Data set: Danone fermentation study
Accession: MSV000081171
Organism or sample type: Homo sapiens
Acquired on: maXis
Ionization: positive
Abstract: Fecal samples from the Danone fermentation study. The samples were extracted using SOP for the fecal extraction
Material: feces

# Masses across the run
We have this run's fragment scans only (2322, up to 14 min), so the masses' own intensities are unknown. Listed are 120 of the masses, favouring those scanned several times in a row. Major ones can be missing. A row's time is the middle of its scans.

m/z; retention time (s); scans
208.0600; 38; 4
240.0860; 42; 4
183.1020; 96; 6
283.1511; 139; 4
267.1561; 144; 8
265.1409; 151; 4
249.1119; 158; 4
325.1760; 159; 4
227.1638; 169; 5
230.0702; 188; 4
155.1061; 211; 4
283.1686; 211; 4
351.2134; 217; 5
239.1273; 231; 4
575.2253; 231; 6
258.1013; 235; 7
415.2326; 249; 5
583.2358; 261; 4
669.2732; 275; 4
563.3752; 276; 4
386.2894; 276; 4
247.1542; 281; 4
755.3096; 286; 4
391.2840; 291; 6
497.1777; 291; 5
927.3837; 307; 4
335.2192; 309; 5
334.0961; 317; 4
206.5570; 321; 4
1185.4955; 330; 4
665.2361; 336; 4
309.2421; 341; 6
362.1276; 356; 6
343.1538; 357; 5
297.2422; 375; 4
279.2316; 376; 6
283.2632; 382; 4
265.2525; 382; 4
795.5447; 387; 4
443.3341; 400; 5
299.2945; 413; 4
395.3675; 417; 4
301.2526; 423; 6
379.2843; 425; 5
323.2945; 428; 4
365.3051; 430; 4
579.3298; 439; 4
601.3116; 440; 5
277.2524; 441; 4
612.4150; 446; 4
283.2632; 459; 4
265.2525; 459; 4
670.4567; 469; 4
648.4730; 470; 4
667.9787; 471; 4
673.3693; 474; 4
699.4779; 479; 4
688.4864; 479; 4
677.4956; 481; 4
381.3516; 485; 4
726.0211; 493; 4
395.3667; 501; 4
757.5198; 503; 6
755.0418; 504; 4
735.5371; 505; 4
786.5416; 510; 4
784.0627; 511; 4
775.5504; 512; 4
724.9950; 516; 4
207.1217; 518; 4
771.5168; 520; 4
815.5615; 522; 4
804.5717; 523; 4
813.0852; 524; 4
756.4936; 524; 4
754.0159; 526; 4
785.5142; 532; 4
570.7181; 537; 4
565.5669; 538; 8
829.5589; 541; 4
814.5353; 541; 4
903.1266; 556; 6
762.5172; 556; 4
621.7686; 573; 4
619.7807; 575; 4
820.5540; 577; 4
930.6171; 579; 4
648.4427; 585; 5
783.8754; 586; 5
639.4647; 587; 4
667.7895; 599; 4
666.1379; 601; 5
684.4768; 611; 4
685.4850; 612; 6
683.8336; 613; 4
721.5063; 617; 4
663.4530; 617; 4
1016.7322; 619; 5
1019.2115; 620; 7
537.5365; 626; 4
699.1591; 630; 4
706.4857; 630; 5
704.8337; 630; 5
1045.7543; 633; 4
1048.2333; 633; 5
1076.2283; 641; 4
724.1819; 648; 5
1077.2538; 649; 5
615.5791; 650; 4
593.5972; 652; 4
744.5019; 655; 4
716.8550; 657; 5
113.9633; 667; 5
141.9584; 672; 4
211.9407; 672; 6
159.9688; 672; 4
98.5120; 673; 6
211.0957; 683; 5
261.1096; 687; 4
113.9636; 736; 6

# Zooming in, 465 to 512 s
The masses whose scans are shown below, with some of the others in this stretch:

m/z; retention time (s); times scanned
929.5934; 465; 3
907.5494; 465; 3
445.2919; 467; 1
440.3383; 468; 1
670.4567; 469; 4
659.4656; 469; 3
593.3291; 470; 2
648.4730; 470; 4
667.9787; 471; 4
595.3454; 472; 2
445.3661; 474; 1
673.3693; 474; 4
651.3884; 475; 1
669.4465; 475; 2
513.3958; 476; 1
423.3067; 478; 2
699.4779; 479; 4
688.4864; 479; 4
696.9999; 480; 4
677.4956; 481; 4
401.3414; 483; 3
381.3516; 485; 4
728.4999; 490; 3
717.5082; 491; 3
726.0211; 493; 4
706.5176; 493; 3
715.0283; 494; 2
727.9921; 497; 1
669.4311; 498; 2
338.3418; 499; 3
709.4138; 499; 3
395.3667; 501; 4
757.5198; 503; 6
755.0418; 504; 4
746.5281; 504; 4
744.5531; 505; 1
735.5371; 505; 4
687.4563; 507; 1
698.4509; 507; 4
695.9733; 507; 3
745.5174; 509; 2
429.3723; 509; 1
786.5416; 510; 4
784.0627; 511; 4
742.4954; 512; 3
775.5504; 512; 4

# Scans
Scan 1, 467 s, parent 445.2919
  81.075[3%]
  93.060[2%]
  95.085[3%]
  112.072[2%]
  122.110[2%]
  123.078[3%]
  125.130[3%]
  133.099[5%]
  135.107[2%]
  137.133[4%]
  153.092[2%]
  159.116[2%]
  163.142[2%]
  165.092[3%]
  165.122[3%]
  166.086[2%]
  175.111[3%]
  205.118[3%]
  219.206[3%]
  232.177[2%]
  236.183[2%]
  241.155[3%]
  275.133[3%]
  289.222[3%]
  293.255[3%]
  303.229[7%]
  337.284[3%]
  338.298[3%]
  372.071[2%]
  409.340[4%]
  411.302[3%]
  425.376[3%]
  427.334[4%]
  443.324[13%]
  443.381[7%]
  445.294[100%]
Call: Ion formula probably C25H42NaO5+. This ion alone may not settle the call.

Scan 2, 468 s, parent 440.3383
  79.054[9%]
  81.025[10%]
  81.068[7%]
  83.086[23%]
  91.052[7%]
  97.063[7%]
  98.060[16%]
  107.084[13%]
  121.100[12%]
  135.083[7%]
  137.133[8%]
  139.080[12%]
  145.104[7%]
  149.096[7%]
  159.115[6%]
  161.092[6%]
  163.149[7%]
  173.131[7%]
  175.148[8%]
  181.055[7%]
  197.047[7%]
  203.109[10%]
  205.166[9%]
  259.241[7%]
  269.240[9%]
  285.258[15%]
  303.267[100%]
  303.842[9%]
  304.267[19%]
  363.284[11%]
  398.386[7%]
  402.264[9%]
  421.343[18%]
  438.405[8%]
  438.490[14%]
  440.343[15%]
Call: Ion formula probably C25H46NO5+. A better scan would help confirm this.
Peaks:
- 79.054 C6H7+
- 83.086 C6H11+
- 98.060 C5H8NO+
- 107.084 C8H11+
- 149.096 C10H13O+
- 163.149 C12H19+
- 175.148 C13H19+
- 259.241 C19H31+
- 303.267 C21H35O+

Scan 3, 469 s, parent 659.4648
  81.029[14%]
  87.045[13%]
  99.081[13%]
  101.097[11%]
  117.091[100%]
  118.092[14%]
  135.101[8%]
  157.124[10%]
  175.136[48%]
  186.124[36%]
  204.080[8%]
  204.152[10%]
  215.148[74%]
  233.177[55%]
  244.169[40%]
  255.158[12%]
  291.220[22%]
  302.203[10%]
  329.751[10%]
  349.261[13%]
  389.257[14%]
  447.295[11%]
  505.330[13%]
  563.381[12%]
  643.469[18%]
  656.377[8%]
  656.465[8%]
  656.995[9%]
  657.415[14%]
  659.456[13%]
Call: Fragments with one fitting formula: 135.101 C6H15O3+, 117.091 C6H13O2+. No formula scored well. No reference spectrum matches.

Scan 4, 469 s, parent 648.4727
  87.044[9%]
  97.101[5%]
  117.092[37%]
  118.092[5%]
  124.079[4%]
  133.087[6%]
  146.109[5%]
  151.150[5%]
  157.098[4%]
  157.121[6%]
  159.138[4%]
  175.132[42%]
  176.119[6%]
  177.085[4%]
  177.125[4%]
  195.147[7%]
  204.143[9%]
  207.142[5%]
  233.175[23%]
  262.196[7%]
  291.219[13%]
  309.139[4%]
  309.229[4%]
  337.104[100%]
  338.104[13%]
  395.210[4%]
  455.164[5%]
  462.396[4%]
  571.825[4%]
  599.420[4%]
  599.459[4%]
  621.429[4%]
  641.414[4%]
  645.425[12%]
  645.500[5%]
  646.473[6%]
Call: Fragments with one fitting formula: 97.101 C7H13+, 87.044 C4H7O2+. No formula scored well. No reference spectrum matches.

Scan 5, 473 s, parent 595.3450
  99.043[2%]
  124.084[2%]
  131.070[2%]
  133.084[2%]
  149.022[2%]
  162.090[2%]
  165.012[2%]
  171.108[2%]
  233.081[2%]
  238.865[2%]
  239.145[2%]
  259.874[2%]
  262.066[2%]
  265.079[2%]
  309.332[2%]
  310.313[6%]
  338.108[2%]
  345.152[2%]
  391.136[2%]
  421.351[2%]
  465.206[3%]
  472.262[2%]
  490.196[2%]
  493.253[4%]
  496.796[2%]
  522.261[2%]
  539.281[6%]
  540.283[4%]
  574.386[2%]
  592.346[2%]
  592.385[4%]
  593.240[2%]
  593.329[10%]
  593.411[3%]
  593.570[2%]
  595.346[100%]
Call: Ion formula probably C30H52NaO10+. This ion alone may not settle the call.

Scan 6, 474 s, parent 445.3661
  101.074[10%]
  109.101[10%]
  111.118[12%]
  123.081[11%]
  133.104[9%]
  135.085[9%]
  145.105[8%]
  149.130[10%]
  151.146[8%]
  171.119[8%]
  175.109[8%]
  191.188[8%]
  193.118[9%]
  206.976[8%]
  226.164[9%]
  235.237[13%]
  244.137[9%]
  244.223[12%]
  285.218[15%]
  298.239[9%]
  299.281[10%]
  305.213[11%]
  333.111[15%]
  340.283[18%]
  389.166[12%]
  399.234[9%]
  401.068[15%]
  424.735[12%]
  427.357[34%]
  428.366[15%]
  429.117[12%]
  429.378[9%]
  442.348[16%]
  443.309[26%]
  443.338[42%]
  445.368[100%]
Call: Ion formula C29H49O3+; adduct and structure open. A better scan would help confirm this.

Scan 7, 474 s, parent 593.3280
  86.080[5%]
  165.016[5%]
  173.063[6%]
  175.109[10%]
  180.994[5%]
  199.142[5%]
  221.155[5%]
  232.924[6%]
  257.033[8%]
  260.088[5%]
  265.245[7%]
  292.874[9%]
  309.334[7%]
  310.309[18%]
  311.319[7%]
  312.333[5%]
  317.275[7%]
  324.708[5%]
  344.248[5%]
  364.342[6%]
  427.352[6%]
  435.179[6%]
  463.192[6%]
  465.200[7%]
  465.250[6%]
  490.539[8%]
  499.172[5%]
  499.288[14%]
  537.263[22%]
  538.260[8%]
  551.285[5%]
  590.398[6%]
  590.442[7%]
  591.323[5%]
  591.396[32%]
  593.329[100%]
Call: Mass differences fit C4H8 to 537.263. No formula scored well. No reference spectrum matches.

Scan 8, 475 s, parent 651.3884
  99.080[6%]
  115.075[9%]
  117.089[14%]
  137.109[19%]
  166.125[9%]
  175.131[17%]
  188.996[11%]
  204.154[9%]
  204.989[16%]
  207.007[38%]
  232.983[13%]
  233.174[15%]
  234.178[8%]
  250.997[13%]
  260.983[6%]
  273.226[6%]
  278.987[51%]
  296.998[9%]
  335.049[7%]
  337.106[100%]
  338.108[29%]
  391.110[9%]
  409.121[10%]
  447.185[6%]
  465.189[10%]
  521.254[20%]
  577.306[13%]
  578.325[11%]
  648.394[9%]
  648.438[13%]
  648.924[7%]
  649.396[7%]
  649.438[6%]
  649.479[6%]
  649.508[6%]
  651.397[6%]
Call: Ion formula probably C39H55O8+. A better scan would help confirm this.

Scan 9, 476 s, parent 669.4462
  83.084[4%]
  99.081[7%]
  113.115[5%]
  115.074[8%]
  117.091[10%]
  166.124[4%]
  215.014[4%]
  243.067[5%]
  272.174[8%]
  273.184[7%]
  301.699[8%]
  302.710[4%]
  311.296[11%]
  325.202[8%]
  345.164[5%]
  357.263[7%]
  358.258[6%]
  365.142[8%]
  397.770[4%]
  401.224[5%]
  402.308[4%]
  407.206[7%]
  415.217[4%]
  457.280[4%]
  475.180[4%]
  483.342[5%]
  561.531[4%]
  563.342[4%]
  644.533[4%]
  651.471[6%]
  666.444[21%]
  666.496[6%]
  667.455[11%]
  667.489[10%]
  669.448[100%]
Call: Fragments with one fitting formula: 117.091 C6H13O2+, 99.081 C6H11O+. No formula scored well. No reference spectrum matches.

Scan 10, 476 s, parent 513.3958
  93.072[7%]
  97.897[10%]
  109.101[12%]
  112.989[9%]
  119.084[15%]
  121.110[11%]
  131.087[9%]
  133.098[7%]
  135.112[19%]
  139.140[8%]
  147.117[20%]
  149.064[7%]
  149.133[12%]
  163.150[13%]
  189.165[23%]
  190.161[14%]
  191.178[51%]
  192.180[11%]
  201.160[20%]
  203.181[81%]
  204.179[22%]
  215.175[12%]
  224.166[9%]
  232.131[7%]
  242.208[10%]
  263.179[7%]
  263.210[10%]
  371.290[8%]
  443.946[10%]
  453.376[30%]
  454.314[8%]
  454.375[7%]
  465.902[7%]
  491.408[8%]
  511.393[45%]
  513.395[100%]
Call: Ion formula C33H53O4+; adduct and structure open. A better scan would help confirm this.

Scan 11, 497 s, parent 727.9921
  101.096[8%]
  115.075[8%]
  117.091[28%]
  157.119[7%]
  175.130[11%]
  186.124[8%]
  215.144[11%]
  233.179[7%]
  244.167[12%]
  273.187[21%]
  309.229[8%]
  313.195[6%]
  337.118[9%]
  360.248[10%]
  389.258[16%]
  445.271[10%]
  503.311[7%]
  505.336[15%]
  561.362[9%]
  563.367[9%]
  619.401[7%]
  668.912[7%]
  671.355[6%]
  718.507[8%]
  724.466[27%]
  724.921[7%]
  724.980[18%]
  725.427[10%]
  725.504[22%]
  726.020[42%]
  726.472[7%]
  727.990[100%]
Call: Fragments with one fitting formula: 117.091 C6H13O2+, 101.096 C6H13O+. No formula scored well. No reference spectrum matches.

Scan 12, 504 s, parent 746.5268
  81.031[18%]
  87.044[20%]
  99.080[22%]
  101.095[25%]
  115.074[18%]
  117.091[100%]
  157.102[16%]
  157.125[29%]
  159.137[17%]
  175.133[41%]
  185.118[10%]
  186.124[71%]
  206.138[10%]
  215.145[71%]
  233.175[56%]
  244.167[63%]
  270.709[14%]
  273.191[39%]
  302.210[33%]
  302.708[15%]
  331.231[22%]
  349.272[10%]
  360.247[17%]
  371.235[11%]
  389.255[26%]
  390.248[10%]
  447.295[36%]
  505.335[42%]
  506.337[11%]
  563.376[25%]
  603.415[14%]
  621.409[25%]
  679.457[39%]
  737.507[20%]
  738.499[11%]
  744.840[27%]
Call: Fragments with one fitting formula: 117.091 C6H13O2+, 99.080 C6H11O+, 87.044 C4H7O2+. No formula scored well. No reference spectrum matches.

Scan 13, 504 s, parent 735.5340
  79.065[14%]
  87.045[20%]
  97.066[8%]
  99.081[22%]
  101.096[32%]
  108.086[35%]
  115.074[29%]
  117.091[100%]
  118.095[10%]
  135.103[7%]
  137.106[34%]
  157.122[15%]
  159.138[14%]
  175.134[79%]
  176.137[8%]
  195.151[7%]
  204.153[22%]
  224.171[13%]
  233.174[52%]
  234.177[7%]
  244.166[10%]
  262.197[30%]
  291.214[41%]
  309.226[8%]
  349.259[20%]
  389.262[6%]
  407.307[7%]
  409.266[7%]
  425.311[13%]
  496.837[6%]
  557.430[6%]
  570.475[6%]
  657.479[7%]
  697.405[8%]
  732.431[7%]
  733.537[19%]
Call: Fragments with one fitting formula: 159.138 C9H19O2+, 157.122 C9H17O2+, 117.091 C6H13O2+, 101.096 C6H13O+, 99.081 C6H11O+. No formula scored well. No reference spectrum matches.

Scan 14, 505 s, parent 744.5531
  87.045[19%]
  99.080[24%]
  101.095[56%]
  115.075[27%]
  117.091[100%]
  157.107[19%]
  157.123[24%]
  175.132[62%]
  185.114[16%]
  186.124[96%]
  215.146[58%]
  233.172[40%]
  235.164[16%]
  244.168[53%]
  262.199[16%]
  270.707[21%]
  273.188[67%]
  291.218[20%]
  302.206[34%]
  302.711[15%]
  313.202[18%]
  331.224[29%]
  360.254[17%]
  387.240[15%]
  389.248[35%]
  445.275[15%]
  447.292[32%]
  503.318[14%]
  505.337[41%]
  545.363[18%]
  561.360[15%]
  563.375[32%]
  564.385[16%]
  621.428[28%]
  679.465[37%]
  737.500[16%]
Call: Fragments with one fitting formula: 117.091 C6H13O2+, 115.075 C6H11O2+. No formula scored well. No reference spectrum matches.

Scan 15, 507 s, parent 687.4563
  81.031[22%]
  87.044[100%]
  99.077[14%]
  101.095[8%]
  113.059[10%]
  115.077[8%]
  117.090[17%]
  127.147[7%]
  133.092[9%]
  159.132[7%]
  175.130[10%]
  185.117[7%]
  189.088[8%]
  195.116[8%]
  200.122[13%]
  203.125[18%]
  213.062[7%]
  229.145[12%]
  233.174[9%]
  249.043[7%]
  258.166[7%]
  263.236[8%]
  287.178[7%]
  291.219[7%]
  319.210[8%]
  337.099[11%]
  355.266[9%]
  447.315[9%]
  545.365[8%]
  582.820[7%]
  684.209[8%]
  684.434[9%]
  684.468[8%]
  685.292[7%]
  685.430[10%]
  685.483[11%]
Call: Fragments with one fitting formula: 117.090 C6H13O2+, 87.044 C4H7O2+. No formula scored well. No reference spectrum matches.

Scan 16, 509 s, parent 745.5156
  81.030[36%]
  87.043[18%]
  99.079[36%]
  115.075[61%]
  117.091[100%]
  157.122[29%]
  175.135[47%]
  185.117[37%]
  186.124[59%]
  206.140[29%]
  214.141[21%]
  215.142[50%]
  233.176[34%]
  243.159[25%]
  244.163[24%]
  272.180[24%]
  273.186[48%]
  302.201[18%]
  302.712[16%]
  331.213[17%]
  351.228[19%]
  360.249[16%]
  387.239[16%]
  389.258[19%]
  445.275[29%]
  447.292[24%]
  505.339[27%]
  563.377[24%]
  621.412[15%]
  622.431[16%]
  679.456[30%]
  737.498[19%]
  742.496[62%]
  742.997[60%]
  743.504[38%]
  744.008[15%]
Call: Fragments with one fitting formula: 157.122 C9H17O2+, 117.091 C6H13O2+, 115.075 C6H11O2+. No formula scored well. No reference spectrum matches.

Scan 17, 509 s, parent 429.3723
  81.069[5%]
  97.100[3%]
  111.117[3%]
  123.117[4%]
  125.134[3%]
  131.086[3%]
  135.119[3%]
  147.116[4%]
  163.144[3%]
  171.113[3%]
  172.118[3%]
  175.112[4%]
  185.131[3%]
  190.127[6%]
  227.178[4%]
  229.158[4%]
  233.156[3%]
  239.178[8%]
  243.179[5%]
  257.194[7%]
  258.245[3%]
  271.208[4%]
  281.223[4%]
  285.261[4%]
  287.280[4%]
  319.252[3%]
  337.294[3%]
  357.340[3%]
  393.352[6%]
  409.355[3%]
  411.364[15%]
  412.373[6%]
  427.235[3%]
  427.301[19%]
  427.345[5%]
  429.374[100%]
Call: Ion formula probably C29H49O2+.

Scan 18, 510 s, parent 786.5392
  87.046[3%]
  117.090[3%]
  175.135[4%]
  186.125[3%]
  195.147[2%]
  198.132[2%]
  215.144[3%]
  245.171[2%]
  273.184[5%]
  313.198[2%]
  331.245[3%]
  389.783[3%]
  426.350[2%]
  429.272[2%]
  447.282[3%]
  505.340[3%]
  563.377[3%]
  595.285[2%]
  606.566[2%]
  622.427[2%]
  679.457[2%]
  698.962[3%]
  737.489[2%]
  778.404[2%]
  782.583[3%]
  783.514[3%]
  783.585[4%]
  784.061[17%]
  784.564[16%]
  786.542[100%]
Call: Ion formula probably C46H77NO7P+. A better scan would help confirm this.

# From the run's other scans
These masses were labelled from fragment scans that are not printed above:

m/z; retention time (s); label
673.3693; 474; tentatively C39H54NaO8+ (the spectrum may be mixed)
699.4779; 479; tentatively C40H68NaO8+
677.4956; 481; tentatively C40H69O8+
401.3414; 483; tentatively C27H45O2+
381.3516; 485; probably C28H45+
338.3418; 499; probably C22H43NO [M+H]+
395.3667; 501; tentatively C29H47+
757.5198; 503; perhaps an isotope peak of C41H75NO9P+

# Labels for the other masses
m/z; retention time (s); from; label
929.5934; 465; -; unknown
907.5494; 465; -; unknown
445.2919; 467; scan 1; tentatively C25H42NaO5+
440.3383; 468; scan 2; tentatively C25H46NO5+
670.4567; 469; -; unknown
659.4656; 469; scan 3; unknown
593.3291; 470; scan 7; unknown
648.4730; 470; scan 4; unknown
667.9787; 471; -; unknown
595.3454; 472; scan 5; tentatively C30H52NaO10+
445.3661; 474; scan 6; probably C29H49O3+
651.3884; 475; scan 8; tentatively C39H55O8+
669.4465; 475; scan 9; unknown
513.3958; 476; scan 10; probably C33H53O4+
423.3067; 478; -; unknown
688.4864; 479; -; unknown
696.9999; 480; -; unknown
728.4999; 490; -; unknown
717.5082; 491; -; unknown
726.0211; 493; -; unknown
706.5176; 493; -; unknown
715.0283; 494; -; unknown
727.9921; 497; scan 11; unknown
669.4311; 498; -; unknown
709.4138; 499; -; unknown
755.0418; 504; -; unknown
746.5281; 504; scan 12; unknown
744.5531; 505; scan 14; unknown
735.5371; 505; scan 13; unknown
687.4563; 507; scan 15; unknown
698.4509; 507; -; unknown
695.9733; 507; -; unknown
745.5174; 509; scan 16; unknown
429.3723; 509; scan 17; tentatively C29H49O2+
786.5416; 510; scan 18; tentatively C46H77NO7P+
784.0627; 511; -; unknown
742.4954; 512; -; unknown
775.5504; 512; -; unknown